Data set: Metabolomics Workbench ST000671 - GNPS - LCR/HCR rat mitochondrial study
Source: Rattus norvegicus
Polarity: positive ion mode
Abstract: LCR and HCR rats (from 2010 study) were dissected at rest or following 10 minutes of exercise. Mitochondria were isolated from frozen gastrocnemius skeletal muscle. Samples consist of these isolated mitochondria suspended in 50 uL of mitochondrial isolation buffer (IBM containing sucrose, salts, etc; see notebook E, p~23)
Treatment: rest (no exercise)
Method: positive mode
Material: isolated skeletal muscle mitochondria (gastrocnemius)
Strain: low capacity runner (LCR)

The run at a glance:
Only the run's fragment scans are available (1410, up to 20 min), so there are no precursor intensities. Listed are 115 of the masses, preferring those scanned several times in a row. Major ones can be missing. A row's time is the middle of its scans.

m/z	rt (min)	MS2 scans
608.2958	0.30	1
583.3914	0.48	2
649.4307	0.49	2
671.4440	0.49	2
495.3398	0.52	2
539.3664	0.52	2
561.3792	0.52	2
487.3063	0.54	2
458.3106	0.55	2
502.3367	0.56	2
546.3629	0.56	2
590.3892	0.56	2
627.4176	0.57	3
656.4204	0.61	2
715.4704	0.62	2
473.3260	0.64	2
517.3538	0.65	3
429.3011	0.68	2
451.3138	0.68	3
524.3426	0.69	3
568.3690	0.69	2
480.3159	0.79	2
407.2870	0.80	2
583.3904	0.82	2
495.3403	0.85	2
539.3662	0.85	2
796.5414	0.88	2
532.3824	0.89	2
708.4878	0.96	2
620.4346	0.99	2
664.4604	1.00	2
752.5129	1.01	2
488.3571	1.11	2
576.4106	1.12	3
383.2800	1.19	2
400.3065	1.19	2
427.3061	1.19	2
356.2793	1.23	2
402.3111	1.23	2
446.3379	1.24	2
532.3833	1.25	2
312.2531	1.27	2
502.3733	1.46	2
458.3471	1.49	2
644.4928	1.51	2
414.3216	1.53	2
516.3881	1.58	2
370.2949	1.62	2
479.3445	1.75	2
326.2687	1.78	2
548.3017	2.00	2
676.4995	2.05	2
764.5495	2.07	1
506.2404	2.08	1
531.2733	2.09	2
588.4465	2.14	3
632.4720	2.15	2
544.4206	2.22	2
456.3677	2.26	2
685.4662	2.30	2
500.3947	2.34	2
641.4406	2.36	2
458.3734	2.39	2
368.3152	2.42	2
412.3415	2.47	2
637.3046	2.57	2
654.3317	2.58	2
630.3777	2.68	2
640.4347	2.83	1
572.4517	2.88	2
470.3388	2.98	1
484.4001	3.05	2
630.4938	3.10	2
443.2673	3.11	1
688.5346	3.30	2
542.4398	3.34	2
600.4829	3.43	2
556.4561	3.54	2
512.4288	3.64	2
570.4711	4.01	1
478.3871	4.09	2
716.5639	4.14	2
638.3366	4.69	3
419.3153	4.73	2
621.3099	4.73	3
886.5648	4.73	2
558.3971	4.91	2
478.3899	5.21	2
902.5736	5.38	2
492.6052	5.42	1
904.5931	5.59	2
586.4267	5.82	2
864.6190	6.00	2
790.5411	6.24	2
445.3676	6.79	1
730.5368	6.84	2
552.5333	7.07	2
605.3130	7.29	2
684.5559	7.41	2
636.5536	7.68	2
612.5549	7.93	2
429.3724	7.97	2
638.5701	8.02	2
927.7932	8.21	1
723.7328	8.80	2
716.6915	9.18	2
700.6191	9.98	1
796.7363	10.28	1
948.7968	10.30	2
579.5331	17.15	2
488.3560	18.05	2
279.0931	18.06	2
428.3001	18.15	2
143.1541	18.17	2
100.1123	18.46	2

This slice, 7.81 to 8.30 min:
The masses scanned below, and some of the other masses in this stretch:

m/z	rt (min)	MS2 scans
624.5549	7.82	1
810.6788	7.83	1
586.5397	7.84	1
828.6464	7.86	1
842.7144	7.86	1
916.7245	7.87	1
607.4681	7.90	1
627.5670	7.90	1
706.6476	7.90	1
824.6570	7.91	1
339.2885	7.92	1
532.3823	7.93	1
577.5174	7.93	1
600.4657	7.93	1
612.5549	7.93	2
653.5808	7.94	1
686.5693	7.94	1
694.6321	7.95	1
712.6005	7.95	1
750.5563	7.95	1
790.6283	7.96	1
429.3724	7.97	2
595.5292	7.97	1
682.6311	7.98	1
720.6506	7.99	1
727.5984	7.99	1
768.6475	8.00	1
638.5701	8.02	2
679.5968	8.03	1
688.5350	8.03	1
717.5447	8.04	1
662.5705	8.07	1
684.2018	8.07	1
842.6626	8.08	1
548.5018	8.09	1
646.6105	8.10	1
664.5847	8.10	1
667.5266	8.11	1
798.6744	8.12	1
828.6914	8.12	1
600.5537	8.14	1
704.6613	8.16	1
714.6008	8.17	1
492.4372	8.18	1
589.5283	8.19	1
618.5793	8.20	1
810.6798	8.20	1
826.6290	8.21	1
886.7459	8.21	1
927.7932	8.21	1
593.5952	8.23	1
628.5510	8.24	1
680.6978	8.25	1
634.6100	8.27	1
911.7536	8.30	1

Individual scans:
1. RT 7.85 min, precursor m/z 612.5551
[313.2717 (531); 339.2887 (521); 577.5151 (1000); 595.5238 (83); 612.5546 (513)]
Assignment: Lipid: DG 16:0_18:1 (C37H70O5, [M+NH4]+).
Fragment ions:
  m/z 612.5546 C37H74NO5+ (precursor)
  m/z 577.5151 C37H69O4+ (loss of H2O + NH3)
  m/z 339.2887 C21H39O3+
  m/z 313.2717 C19H37O3+

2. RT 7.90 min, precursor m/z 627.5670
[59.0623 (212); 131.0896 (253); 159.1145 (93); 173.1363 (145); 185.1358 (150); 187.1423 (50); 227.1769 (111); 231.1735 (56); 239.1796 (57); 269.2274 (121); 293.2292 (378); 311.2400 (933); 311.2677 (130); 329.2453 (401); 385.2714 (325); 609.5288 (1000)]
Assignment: Tentative composition C37H75N2O5+. This ion alone may not settle the call.

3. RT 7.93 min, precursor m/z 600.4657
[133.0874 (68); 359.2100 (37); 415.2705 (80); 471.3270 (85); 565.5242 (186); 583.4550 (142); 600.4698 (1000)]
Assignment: Tentative composition C30H66NO10+. A better scan would help confirm this.

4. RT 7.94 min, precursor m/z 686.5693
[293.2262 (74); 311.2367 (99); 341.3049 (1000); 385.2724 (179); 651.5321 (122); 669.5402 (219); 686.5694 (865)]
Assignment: DG 18:0_22:6, C43H72O5, [M+NH4]+; diacylglycerol by its class-specific fragments.
Fragment ions:
  m/z 686.5694 C43H76NO5+ (precursor)
  m/z 669.5402 C43H73O5+ (loss of NH3)
  m/z 651.5321 C43H71O4+ (loss of H2O + NH3)
  m/z 385.2724 C25H37O3+
  m/z 341.3049 C21H41O3+
  m/z 311.2367 C22H31O+
  m/z 293.2262 C22H29+

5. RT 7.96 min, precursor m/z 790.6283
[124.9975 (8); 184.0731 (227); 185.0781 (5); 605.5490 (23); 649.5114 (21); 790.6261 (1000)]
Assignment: Level 3: PC 36:0 | C44H88NO8P | [M+H]+.
Fragment ions:
  m/z 790.6261 C44H89NO8P+ (precursor)
  m/z 649.5114 C36H74O7P+
  m/z 605.5490 C39H73O4+
  m/z 184.0731 C5H15NO4P+

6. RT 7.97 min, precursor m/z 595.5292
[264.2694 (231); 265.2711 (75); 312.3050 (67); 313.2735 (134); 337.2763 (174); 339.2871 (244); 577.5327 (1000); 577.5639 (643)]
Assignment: Elutes with scan 1, and the two masses fit one molecule, C37H70O5, as [M+NH4]+ there and [M+H]+ here. So this ion is probably C37H71O5+.

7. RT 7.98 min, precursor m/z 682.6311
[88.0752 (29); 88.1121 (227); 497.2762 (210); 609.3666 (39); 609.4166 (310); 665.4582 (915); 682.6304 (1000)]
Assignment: Tentative composition C42H84NO5+.

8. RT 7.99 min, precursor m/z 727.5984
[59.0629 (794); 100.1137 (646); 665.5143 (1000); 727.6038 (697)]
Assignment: Tentative composition C45H79N2O5+. This ion alone may not settle the call.

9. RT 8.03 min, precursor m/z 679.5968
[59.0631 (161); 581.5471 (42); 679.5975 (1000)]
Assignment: Tentative composition C41H79N2O5+. This ion alone may not settle the call.

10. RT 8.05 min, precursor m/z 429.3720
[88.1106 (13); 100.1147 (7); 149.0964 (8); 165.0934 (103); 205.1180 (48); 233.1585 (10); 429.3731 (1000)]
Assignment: Tentative composition C29H49O2+. A better scan would help confirm this.

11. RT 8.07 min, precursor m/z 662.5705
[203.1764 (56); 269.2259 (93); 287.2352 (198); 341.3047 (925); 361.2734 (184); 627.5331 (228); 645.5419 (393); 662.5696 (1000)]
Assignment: DG 18:0_20:4, C41H72O5, [M+NH4]+; diacylglycerol by its class-specific fragments.
Fragment ions:
  m/z 662.5696 C41H76NO5+ (precursor)
  m/z 645.5419 C41H73O5+ (loss of NH3)
  m/z 627.5331 C41H71O4+ (loss of H2O + NH3)
  m/z 361.2734 C23H37O3+
  m/z 341.3047 C21H41O3+
  m/z 287.2352 C20H31O+
  m/z 269.2259 C20H29+

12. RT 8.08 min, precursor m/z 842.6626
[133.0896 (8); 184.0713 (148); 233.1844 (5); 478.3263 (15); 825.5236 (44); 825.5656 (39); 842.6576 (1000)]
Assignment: phosphatidylcholine; PC 40:2; C48H92NO8P; [M+H]+.
Fragment ions:
  m/z 842.6576 C48H93NO8P+ (precursor)
  m/z 478.3263 C24H49NO6P+

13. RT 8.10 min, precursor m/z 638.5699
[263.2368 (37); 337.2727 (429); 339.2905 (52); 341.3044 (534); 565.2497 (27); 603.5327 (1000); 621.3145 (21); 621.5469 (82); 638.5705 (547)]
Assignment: Level 3: DG 18:0_18:2 | C39H72O5 | [M+NH4]+. Chain lengths come from the fragments; sn-positions and double-bond positions are open.
Fragment ions:
  m/z 638.5705 C39H76NO5+ (precursor)
  m/z 621.5469 C39H73O5+ (loss of NH3)
  m/z 603.5327 C39H71O4+ (loss of H2O + NH3)
  m/z 341.3044 C21H41O3+
  m/z 339.2905 C21H39O3+
  m/z 337.2727 C21H37O3+

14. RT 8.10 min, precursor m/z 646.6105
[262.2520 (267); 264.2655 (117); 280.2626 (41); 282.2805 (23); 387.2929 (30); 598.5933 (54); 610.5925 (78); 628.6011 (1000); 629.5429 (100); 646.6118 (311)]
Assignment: Ion C42H80NO3+, likely [M+H]+ of C42H79NO3; structure open. Class: Sphingolipids.
Fragment ions:
  m/z 646.6118 C42H80NO3+ (precursor)
  m/z 628.6011 C42H78NO2+ (loss of H2O)
  m/z 610.5925 C42H76NO+ (loss of 2 H2O)
  m/z 598.5933 C41H76NO+ (loss of CH4O2)
  m/z 280.2626 C18H34NO+
  m/z 262.2520 C18H32N+

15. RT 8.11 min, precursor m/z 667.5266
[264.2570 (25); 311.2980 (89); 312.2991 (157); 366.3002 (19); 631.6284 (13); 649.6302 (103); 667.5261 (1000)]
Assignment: Comes out with scan 11, and together they fit one molecule, C41H72O5, as [M+NH4]+ there and [M+Na]+ here. So this ion is probably C41H72NaO5+.

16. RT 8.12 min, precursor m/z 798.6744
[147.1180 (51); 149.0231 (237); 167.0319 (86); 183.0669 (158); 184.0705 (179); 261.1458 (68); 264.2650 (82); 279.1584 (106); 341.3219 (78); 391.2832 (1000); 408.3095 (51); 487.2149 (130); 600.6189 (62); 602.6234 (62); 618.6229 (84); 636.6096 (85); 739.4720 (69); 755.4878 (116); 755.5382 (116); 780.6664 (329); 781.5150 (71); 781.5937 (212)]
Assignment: Likely the lipid HexCer 41:1;O2 (C47H91NO8, [M+H]+). A better scan would help confirm this.
Fragment ions:
  m/z 780.6664 C47H90NO7+ (loss of H2O)
  m/z 636.6096 C44H78NO+
  m/z 618.6229 C41H80NO2+
  m/z 602.6234 C41H80NO+
  m/z 408.3095 C24H42NO4+
  m/z 391.2832 C24H39O4+
  m/z 341.3219 C25H41+
  m/z 279.1584 C16H23O4+
  m/z 183.0669 C12H9NO+•
  m/z 149.0231 C8H5O3+

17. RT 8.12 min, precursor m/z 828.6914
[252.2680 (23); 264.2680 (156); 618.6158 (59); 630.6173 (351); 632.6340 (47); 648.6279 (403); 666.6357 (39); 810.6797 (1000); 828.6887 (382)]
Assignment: Ion C48H94NO9+, likely [M+H]+ of C48H93NO9; structure open. Class: Sphingolipids.
Fragment ions:
  m/z 828.6887 C48H94NO9+ (precursor)
  m/z 810.6797 C48H92NO8+ (loss of H2O)
  m/z 648.6279 C42H82NO3+
  m/z 632.6340 C42H82NO2+
  m/z 630.6173 C42H80NO2+
  m/z 618.6158 C41H80NO2+
  m/z 264.2680 C18H34N+

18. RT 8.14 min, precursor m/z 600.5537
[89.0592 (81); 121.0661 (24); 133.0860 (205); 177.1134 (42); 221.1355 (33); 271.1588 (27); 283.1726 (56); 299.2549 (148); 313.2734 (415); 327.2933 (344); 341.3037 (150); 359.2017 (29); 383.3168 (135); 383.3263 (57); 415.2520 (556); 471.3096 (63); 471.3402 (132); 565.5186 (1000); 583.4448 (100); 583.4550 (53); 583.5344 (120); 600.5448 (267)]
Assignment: Ion formula C36H74NO5+; adduct and structure open. Class: Glycerolipids.
Fragment ions:
  m/z 565.5186 C36H69O4+ (loss of H2O + NH3)
  m/z 341.3037 C21H41O3+
  m/z 327.2933 C23H37N+•
  m/z 313.2734 C19H37O3+

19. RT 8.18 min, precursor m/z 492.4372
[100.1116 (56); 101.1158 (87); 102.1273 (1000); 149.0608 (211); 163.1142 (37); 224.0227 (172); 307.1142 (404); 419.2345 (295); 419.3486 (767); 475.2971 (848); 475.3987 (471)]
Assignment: Tentative composition C31H58NO3+.

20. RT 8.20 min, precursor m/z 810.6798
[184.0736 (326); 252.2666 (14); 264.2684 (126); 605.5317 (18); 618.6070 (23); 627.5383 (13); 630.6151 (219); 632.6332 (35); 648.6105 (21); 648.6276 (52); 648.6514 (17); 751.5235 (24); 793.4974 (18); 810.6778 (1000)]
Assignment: Comes out with scan 17, and together they fit one molecule, C48H93NO9, as [M+H]+ there and [M+H-H2O]+ here. Without that clue: HexCer 18:1;O2/24:1, C48H91NO8, [M+H]+; hexosylceramide by its class-specific fragments.
Fragment ions:
  m/z 810.6778 C48H92NO8+ (precursor)
  m/z 648.6276 C42H82NO3+
  m/z 648.6105 C45H78NO+
  m/z 632.6332 C42H82NO2+
  m/z 630.6151 C42H80NO2+
  m/z 605.5317 C35H73O7+
  m/z 264.2684 C18H34N+
  m/z 252.2666 C17H34N+

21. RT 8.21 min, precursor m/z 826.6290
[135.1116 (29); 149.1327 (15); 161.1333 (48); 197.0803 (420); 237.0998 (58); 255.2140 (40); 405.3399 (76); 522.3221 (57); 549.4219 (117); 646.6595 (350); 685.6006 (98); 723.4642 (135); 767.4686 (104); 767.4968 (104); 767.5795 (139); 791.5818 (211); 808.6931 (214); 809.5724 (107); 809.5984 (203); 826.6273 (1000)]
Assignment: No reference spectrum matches. No formula scored well. Low-mass fragments fit 161.1333 C12H17+, 135.1116 C5H15N2O2+.

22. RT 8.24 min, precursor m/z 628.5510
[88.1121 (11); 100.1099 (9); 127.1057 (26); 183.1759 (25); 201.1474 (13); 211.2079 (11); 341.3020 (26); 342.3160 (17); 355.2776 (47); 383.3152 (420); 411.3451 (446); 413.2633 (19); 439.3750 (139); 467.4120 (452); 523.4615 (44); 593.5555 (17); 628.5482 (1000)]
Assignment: [M+NH4]+ of TG 34:0, C37H70O6 (rule-based lipid annotation).
Fragment ions:
  m/z 628.5482 C37H74NO6+ (precursor)
  m/z 467.4120 C29H55O4+
  m/z 439.3750 C27H51O4+
  m/z 411.3451 C25H47O4+
  m/z 383.3152 C23H43O4+

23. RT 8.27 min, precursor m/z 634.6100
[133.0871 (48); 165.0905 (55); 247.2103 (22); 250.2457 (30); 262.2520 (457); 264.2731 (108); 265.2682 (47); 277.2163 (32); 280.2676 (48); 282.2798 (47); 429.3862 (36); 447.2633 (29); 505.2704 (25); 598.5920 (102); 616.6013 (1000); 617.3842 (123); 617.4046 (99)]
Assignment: Ion C41H80NO3+, likely [M+H]+ of C41H79NO3; structure open.
Fragment ions:
  m/z 616.6013 C41H78NO2+ (loss of H2O)
  m/z 598.5920 C41H76NO+ (loss of 2 H2O)
  m/z 282.2798 C18H36NO+
  m/z 262.2520 C18H32N+
  m/z 165.0905 C10H13O2+

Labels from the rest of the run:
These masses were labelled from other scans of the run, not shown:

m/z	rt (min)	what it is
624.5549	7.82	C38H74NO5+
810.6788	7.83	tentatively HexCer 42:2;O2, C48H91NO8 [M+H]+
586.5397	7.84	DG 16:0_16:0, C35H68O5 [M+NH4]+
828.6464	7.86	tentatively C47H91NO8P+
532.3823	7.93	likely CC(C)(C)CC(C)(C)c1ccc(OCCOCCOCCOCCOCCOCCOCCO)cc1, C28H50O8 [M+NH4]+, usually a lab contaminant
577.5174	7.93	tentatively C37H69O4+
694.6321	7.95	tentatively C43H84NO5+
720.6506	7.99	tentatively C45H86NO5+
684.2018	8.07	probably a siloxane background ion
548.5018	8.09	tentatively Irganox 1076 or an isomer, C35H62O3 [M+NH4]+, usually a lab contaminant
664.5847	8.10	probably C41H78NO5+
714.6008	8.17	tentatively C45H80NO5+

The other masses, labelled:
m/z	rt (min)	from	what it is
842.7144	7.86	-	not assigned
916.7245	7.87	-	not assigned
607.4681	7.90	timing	probably [M+K]+ of the molecule that gives 586.5397 (DG 16:0_16:0)
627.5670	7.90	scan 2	tentatively C37H75N2O5+
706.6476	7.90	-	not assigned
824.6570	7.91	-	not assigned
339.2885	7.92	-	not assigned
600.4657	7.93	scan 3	tentatively C30H66NO10+
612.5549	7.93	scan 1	DG 16:0_18:1, C37H70O5 [M+NH4]+
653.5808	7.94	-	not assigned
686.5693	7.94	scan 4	DG 18:0_22:6, C43H72O5 [M+NH4]+
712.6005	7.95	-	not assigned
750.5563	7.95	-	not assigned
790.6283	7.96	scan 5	PC 36:0, C44H88NO8P [M+H]+
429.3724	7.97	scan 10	tentatively C29H49O2+
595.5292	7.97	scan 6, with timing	probably [M+H]+ of the molecule that gives 612.5549 (DG 16:0_18:1)
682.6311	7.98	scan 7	tentatively C42H84NO5+
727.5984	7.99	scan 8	tentatively C45H79N2O5+
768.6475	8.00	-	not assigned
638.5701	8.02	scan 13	DG 18:0_18:2, C39H72O5 [M+NH4]+
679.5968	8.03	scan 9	tentatively C41H79N2O5+
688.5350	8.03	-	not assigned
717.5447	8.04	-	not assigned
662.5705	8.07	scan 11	DG 18:0_20:4, C41H72O5 [M+NH4]+
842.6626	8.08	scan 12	PC 40:2, C48H92NO8P [M+H]+
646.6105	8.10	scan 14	probably C42H79NO3 [M+H]+
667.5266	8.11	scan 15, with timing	probably [M+Na]+ of the molecule that gives 662.5705 (DG 18:0_20:4)
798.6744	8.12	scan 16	likely HexCer 41:1;O2, C47H91NO8 [M+H]+
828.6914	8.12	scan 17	probably C48H93NO9 [M+H]+
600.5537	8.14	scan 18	C36H74NO5+
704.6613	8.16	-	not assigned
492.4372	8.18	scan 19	tentatively C31H58NO3+
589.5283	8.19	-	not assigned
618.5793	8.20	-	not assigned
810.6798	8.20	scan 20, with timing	HexCer 18:1;O2/24:1, C48H91NO8 [M+H]+, though it may just be [M+H-H2O]+ of the molecule that gives 828.6914 (C48H93NO9)
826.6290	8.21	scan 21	not assigned
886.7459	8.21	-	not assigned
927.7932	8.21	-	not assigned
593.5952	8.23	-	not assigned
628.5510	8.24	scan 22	TG 34:0, C37H70O6 [M+NH4]+
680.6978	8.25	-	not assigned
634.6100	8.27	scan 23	probably C41H79NO3 [M+H]+
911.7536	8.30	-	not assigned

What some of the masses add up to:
- At 7.84 min, 2 masses probably come from one molecule, DG 16:0_16:0 (C35H68O5): 586.5397 [M+NH4]+ and 607.4681 [M+K]+.
- At 7.93 min, 2 masses probably come from one molecule, DG 16:0_18:1 (C37H70O5): 612.5549 [M+NH4]+ and 595.5292 [M+H]+.
- At 8.07 min, 2 masses probably come from one molecule, DG 18:0_20:4 (C41H72O5): 662.5705 [M+NH4]+ and 667.5266 [M+Na]+.